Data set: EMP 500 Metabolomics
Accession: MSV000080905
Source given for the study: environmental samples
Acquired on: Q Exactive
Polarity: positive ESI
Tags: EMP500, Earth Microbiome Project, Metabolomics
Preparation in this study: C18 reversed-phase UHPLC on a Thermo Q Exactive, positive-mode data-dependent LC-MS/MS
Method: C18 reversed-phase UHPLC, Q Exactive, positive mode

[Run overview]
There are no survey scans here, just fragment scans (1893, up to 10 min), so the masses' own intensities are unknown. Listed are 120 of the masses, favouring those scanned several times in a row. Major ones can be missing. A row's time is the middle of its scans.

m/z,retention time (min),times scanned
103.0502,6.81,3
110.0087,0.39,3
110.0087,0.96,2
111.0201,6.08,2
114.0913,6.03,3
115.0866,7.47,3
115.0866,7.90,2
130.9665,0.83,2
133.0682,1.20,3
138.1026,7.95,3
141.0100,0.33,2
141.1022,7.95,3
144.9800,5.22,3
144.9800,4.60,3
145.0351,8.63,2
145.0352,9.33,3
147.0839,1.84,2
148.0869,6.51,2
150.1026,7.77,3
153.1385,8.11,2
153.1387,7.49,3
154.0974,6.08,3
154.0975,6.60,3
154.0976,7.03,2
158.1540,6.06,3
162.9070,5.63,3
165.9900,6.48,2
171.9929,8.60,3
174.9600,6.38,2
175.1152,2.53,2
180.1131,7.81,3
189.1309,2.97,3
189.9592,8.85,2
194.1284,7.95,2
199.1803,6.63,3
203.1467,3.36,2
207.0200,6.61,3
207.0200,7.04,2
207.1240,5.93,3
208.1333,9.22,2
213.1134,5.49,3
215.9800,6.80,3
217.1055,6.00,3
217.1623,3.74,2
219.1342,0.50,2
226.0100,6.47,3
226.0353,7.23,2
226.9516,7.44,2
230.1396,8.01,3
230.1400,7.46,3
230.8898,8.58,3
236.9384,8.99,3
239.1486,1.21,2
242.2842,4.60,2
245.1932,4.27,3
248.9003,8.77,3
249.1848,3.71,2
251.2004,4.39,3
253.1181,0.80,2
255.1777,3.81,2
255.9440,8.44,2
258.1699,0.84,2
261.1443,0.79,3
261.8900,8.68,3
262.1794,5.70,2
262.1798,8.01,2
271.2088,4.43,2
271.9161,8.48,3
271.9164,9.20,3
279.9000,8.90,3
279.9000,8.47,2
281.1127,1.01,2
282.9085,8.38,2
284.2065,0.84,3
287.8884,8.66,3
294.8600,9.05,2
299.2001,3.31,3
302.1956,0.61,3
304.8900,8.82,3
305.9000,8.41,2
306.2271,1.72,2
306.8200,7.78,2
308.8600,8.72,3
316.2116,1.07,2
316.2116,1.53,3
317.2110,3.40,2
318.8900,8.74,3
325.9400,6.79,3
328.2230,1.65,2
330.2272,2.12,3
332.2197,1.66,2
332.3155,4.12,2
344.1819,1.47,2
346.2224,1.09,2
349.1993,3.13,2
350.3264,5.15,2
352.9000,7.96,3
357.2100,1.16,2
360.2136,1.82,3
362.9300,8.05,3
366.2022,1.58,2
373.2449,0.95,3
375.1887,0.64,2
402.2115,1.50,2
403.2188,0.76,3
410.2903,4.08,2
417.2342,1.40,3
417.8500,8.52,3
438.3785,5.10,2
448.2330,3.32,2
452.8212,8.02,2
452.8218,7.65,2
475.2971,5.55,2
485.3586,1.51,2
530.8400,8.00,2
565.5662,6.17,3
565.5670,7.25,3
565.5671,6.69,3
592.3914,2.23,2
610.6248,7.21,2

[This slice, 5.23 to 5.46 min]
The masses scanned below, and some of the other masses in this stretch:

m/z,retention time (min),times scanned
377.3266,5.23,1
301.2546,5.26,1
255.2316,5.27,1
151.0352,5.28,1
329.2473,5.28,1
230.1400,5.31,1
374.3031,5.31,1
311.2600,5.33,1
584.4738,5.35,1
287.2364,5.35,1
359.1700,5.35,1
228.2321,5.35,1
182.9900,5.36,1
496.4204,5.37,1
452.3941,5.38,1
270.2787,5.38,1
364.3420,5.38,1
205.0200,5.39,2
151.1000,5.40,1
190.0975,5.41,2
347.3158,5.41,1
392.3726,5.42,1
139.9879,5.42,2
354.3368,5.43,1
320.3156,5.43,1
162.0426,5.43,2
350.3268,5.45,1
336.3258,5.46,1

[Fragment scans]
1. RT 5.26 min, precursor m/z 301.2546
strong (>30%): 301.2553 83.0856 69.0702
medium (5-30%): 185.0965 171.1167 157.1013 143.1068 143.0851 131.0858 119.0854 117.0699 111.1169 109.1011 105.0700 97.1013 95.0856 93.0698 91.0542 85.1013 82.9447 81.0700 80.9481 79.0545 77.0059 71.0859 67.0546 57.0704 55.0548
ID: Best formula C18H33FO2 as [M+H]+; not identified further.
Fragment ions:
55.0548 C4H7+
57.0704 C4H9+
67.0546 C5H7+
69.0702 C5H9+
71.0859 C5H11+
81.0700 C6H9+
83.0856 C6H11+
85.1013 C6H13+
91.0542 C7H7+
93.0698 C7H9+
95.0856 C7H11+
97.1013 C7H13+
105.0700 C8H9+
109.1011 C8H13+ (loss of C10H21FO2)
111.1169 C8H15+ (loss of C10H19FO2)
119.0854 C9H11+
143.1068 C8H15O2+ (loss of C10H19F)
301.2553 C18H34FO2+ (precursor)

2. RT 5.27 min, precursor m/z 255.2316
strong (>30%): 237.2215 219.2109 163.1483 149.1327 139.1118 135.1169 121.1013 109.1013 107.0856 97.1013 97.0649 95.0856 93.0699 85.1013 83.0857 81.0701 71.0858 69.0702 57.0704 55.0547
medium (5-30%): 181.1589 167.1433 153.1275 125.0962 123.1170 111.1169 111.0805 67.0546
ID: The ion is C16H31O2+. (p = 1.00). Class: Fatty Acyls.
Fragment ions:
55.0547 C4H7+
57.0704 C4H9+ (loss of C12H22O2)
67.0546 C5H7+ (loss of C11H24O2)
69.0702 C5H9+ (loss of C11H22O2)
71.0858 C5H11+ (loss of C11H20O2)
81.0701 C6H9+ (loss of C10H22O2)
83.0857 C6H11+ (loss of C10H20O2)
85.1013 C6H13+ (loss of C10H18O2)
93.0699 C7H9+
95.0856 C7H11+ (loss of C9H20O2)
97.0649 C6H9O+ (loss of C10H22O)
97.1013 C7H13+ (loss of C9H18O2)
107.0856 C8H11+
109.1013 C8H13+ (loss of C8H18O2)
111.0805 C7H11O+ (loss of C9H20O)
111.1169 C8H15+ (loss of C8H16O2)
121.1013 C9H13+
123.1170 C9H15+ (loss of C7H16O2)
125.0962 C8H13O+ (loss of C8H18O)
135.1169 C10H15+
139.1118 C9H15O+ (loss of C7H16O)
153.1275 C10H17O+ (loss of C6H14O)
167.1433 C11H19O+ (loss of C5H12O)
181.1589 C12H21O+ (loss of C4H10O)
219.2109 C16H27+ (loss of 2 H2O)
237.2215 C16H29O+ (loss of H2O)

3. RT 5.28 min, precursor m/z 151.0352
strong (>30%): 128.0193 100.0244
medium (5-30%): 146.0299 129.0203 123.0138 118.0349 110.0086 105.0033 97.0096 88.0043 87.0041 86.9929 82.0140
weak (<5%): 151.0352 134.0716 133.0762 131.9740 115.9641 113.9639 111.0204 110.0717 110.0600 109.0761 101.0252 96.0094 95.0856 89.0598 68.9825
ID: Probably not a sample metabolite as such: magnesium adduct ion, MgC5H7N2O2+. (p = 0.81)

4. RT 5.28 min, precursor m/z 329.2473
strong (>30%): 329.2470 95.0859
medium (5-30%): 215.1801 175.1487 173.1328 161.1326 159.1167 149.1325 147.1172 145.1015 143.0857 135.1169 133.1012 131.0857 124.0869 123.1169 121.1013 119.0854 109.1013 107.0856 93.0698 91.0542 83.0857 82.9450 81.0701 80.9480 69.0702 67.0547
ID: The ion is C22H33O2+. (p = 1.00).
Fragment ions:
67.0547 C5H7+
69.0702 C5H9+
81.0701 C6H9+
83.0857 C6H11+
91.0542 C7H7+
93.0698 C7H9+
95.0859 C7H11+
107.0856 C8H11+
109.1013 C8H13+
119.0854 C9H11+
121.1013 C9H13+
123.1169 C9H15+
131.0857 C10H11+ (loss of C12H22O2)
133.1012 C10H13+ (loss of C12H20O2)
135.1169 C10H15+ (loss of C12H18O2)
143.0857 C11H11+ (loss of C11H22O2)
145.1015 C11H13+ (loss of C11H20O2)
147.1172 C11H15+ (loss of C11H18O2)
149.1325 C11H17+ (loss of C11H16O2)
159.1167 C12H15+ (loss of C10H18O2)
161.1326 C12H17+ (loss of C10H16O2)
173.1328 C13H17+ (loss of C9H16O2)
175.1487 C13H19+ (loss of C9H14O2)
215.1801 C16H23+ (loss of C6H10O2)
329.2470 C22H33O2+ (precursor)

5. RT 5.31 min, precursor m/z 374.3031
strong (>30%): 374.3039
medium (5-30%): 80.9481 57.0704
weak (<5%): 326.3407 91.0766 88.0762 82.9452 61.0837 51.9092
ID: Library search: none. No confident formula. Low-mass fragments fit 88.0762 C4H10NO+, 57.0704 C4H9+.

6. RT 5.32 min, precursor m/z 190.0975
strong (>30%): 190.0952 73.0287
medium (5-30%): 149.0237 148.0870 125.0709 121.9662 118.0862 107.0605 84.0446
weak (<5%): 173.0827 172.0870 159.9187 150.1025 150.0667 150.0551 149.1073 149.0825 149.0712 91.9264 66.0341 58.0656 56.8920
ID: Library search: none. No confident formula. Neutral losses: C2H2O to 148.0870. Low-mass fragments fit 107.0605 C6H7N2+, 84.0446 C4H6NO+, 66.0341 C4H4N+, 58.0656 C3H8N+. Possible markers: 84.0446 (glutamate or glutamine fragment).

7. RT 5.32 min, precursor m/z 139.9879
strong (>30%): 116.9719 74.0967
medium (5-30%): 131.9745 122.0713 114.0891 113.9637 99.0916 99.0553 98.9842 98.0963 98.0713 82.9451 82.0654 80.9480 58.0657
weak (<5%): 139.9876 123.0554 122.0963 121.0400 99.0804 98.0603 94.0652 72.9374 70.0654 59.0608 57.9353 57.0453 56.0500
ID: Likely inorganic or metal-containing ion. This scan alone may not settle the call. (p = 0.78)

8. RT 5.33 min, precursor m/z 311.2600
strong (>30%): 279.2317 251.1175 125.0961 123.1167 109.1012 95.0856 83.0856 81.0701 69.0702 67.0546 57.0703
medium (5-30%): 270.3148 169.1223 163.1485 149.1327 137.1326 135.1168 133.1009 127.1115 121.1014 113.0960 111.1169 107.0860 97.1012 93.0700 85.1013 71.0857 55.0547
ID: The ion is C19H35O3+. (p = 1.00). Class: Fatty Acyls.
Fragment ions:
55.0547 C4H7+
57.0703 C4H9+
67.0546 C5H7+
69.0702 C5H9+
71.0857 C5H11+
81.0701 C6H9+
83.0856 C6H11+
85.1013 C6H13+
93.0700 C7H9+
95.0856 C7H11+
97.1012 C7H13+
107.0860 C8H11+
109.1012 C8H13+
111.1169 C8H15+
113.0960 C7H13O+ (loss of C12H22O2)
121.1014 C9H13+ (loss of C10H22O3)
123.1167 C9H15+ (loss of C10H20O3)
125.0961 C8H13O+ (loss of C11H22O2)
127.1115 C8H15O+ (loss of C11H20O2)
133.1009 C10H13+
135.1168 C10H15+ (loss of C9H20O3)
137.1326 C10H17+ (loss of C9H18O3)
149.1327 C11H17+ (loss of C8H18O3)
163.1485 C12H19+ (loss of C7H16O3)
169.1223 C10H17O2+ (loss of C9H18O)
279.2317 C18H31O2+ (loss of CH4O)

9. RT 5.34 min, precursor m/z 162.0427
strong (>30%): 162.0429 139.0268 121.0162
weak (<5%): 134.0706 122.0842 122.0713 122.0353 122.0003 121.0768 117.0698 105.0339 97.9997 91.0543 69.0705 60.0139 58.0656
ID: Probably not a sample metabolite as such: calcium adduct ion, CaC2H10N4O2+. (p = 0.67)

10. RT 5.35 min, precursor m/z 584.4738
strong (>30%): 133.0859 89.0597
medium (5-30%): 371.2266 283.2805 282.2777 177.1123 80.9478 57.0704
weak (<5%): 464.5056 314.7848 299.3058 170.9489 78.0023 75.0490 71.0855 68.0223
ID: [M+NH4]+ of C30H62O9; a weak lead is CCCCCCCCCCCCCCOCCOCCOCCOCCOCCOCCOCCOCCO or something close to it. (p = 0.58).
Fragment ions:
57.0704 C4H9+
71.0855 C5H11+
89.0597 C4H9O2+
133.0859 C6H13O3+
177.1123 C8H17O4+
282.2777 C18H36NO+
371.2266 C16H35O9+

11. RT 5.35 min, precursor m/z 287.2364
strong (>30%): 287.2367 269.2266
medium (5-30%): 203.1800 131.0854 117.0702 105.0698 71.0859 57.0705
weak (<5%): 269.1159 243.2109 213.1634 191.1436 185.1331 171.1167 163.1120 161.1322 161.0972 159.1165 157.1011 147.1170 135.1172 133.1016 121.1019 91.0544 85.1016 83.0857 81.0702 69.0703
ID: The ion is C20H31O+. (p = 1.00).
Fragment ions:
57.0705 C4H9+
69.0703 C5H9+
71.0859 C5H11+
81.0702 C6H9+
83.0857 C6H11+
85.1016 C6H13+
91.0544 C7H7+ (loss of C13H24O)
105.0698 C8H9+ (loss of C12H22O)
117.0702 C9H9+ (loss of C11H22O)
121.1019 C9H13+ (loss of C11H18O)
131.0854 C10H11+ (loss of C10H20O)
133.1016 C10H13+ (loss of C10H18O)
135.1172 C10H15+ (loss of C10H16O)
147.1170 C11H15+ (loss of C9H16O)
157.1011 C12H13+ (loss of C8H18O)
159.1165 C12H15+ (loss of C8H16O)
161.0972 C11H13O+ (loss of C9H18)
161.1322 C12H17+ (loss of C8H14O)
163.1120 C11H15O+ (loss of C9H16)
171.1167 C13H15+ (loss of C7H16O)
185.1331 C14H17+ (loss of C6H14O)
191.1436 C13H19O+ (loss of C7H12)
203.1800 C15H23+ (loss of C5H8O)
213.1634 C16H21+ (loss of C4H10O)
243.2109 C18H27+ (loss of C2H4O)
269.2266 C20H29+ (loss of H2O)
287.2367 C20H31O+ (precursor)

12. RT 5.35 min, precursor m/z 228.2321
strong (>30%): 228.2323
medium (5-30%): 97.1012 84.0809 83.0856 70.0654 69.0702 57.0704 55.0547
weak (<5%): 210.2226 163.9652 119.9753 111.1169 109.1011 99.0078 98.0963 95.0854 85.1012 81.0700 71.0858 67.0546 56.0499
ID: The ion is C14H30NO+. (p = 1.00).
Fragment ions:
55.0547 C4H7+ (loss of C10H23NO)
56.0499 C3H6N+ (loss of C11H24O)
57.0704 C4H9+ (loss of C10H21NO)
67.0546 C5H7+
69.0702 C5H9+ (loss of C9H21NO)
70.0654 C4H8N+ (loss of C10H22O)
71.0858 C5H11+ (loss of C9H19NO)
81.0700 C6H9+
83.0856 C6H11+ (loss of C8H19NO)
84.0809 C5H10N+ (loss of C9H20O)
95.0854 C7H11+
97.1012 C7H13+ (loss of C7H17NO)
98.0963 C6H12N+ (loss of C8H18O)
109.1011 C8H13+
111.1169 C8H15+ (loss of C6H15NO)
210.2226 C14H28N+ (loss of H2O)
228.2323 C14H30NO+ (precursor)

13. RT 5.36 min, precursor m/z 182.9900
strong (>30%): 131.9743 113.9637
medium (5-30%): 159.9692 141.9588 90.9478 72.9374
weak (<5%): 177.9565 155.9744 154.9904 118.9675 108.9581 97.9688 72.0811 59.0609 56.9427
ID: Likely inorganic or metal-containing ion. (p = 0.80)

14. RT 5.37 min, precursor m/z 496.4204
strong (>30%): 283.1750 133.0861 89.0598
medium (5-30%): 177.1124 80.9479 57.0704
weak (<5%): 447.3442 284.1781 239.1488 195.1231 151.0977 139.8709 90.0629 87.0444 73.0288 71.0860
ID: C26H58NO7+; most likely C26H54O7 as [M+NH4]+. No structure assigned. (p = 0.91). Class: Organooxygen compounds.
Fragment ions:
57.0704 C4H9+
283.1750 C12H27O7+

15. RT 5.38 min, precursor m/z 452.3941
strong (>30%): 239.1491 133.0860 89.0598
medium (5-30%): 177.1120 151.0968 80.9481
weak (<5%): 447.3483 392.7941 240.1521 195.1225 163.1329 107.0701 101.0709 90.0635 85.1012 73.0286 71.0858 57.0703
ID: Likely CCCCCCCCCCCCCCOCCOCCOCCOCCOCCO or a close isomer (C24H50O6, [M+NH4]+). (p = 0.74). Class: Organooxygen compounds.
Fragment ions:
151.0968 C6H15O4+
195.1225 C8H19O5+
239.1491 C10H23O6+

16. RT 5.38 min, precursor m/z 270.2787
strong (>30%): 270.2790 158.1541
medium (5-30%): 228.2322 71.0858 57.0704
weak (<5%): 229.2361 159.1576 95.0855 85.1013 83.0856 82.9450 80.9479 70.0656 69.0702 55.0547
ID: C17H36NO+; most likely C17H35NO as [M+H]+. No structure assigned. (p = 0.94).
Fragment ions:
57.0704 C4H9+
69.0702 C5H9+
71.0858 C5H11+ (loss of C12H25NO)
158.1541 C9H20NO+ (loss of C8H16)
228.2322 C14H30NO+ (loss of C3H6)
270.2790 C17H36NO+ (precursor)

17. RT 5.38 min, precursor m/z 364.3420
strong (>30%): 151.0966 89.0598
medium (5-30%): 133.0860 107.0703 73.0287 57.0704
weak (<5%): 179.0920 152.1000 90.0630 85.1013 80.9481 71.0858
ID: [M+NH4]+ of C20H42O4; a weak lead is 2-[2-(2-tetradecoxyethoxy)ethoxy]ethanol, CCCCCCCCCCCCCCOCCOCCOCCO or something close to it. (p = 0.59).
Fragment ions:
57.0704 C4H9+
71.0858 C5H11+
73.0287 C3H5O2+
107.0703 C4H11O3+
151.0966 C6H15O4+

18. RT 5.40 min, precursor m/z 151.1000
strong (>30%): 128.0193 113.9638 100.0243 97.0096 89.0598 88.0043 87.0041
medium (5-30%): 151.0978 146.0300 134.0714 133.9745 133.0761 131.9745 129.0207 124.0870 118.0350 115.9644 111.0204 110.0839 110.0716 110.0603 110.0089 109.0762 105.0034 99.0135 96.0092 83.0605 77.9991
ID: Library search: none. No confident formula.

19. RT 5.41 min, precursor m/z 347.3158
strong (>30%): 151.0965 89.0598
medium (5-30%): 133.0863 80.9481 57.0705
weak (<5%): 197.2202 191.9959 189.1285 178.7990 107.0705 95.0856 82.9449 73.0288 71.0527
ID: Appears at about the same time as scan 17, and the two masses fit one molecule, C20H42O4, as [M+NH4]+ there and [M+H]+ here. Likely 2-[2-(2-tetradecoxyethoxy)ethoxy]ethanol, CCCCCCCCCCCCCCOCCOCCOCCO or a close isomer (C20H42O4, [M+H]+). (p = 0.73). Class: Organooxygen compounds.
Fragment ions:
57.0705 C4H9+
73.0288 C3H5O2+
151.0965 C6H15O4+ (loss of C14H28)

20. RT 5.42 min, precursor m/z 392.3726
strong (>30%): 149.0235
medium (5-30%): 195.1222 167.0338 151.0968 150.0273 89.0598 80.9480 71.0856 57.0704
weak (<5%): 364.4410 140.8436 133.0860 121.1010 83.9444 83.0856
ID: C22H50NO4+; most likely C22H46O4 as [M+NH4]+. No structure assigned.

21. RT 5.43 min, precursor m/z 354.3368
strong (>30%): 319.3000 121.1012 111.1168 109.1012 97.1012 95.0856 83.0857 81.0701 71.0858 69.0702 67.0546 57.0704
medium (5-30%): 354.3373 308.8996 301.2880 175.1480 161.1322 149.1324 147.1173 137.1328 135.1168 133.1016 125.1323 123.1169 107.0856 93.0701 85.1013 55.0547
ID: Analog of FA 22:1 amide; mass difference +15.9949, +O. That gives C22H43NO2 ([M+H]+). Probably an extra oxygen (hydroxylated or oxidized form); the site is not known. The link is tentative.
Fragment ions:
55.0547 C4H7+
57.0704 C4H9+
67.0546 C5H7+
69.0702 C5H9+
71.0858 C5H11+
81.0701 C6H9+
83.0857 C6H11+
85.1013 C6H13+
93.0701 C7H9+
95.0856 C7H11+
97.1012 C7H13+
107.0856 C8H11+
109.1012 C8H13+
111.1168 C8H15+
121.1012 C9H13+
123.1169 C9H15+
125.1323 C9H17+
135.1168 C10H15+
137.1328 C10H17+
149.1324 C11H17+
319.3000 C22H39O+ (loss of H2O + NH3)
354.3373 C22H44NO2+ (precursor)

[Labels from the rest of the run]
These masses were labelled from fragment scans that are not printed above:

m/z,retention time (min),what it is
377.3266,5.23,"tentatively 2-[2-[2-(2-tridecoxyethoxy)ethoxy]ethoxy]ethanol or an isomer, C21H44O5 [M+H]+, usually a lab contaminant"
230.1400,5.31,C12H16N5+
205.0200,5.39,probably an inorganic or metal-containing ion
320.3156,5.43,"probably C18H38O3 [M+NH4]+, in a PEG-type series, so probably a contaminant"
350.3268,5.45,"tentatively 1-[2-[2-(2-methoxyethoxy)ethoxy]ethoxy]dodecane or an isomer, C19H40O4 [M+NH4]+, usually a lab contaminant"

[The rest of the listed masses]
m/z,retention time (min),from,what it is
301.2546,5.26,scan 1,probably C18H33FO2 [M+H]+
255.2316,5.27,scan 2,C16H31O2+
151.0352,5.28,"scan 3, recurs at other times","probably a magnesium adduct ion (perhaps background, or a peak's tail)"
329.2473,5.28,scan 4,C22H33O2+
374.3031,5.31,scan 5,unknown
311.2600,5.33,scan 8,C19H35O3+
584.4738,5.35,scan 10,"tentatively CCCCCCCCCCCCCCOCCOCCOCCOCCOCCOCCOCCOCCO or an isomer, C30H62O9 [M+NH4]+, usually a lab contaminant"
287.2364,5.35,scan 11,C20H31O+
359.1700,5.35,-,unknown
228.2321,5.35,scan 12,C14H30NO+
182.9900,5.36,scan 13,probably an inorganic or metal-containing ion
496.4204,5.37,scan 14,"probably C26H54O7 [M+NH4]+, in a PEG-type series, so probably a contaminant"
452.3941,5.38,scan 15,"likely CCCCCCCCCCCCCCOCCOCCOCCOCCOCCO or an isomer, C24H50O6 [M+NH4]+, usually a lab contaminant"
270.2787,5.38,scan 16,probably C17H35NO [M+H]+
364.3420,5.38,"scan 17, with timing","probably [M+NH4]+ of the molecule that gives 347.3158 (likely 2-[2-(2-tetradecoxyethoxy)ethoxy]ethanol or an isomer), usually a lab contaminant"
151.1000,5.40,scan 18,unknown
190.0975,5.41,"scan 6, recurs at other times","unknown (perhaps background, or a peak's tail)"
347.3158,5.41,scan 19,"likely 2-[2-(2-tetradecoxyethoxy)ethoxy]ethanol or an isomer, C20H42O4 [M+H]+, usually a lab contaminant"
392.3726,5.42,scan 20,probably C22H46O4 [M+NH4]+
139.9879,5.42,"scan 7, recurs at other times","probably an inorganic or metal-containing ion (perhaps background, or a peak's tail)"
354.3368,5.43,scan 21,probably C22H43NO2 [M+H]+
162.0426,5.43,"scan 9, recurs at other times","probably a calcium adduct ion (perhaps background, or a peak's tail)"
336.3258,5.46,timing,probably [M+H-H2O]+ of the molecule that gives 354.3368 (C22H43NO2)

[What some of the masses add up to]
- At 5.41 min, 2 masses probably come from one molecule, likely 2-[2-(2-tetradecoxyethoxy)ethoxy]ethanol or an isomer (C20H42O4), usually a lab contaminant: 347.3158 [M+H]+ and 364.3420 [M+NH4]+.
- At 5.43 min, 2 masses probably come from one molecule, C22H43NO2: 354.3368 [M+H]+ and 336.3258 [M+H-H2O]+.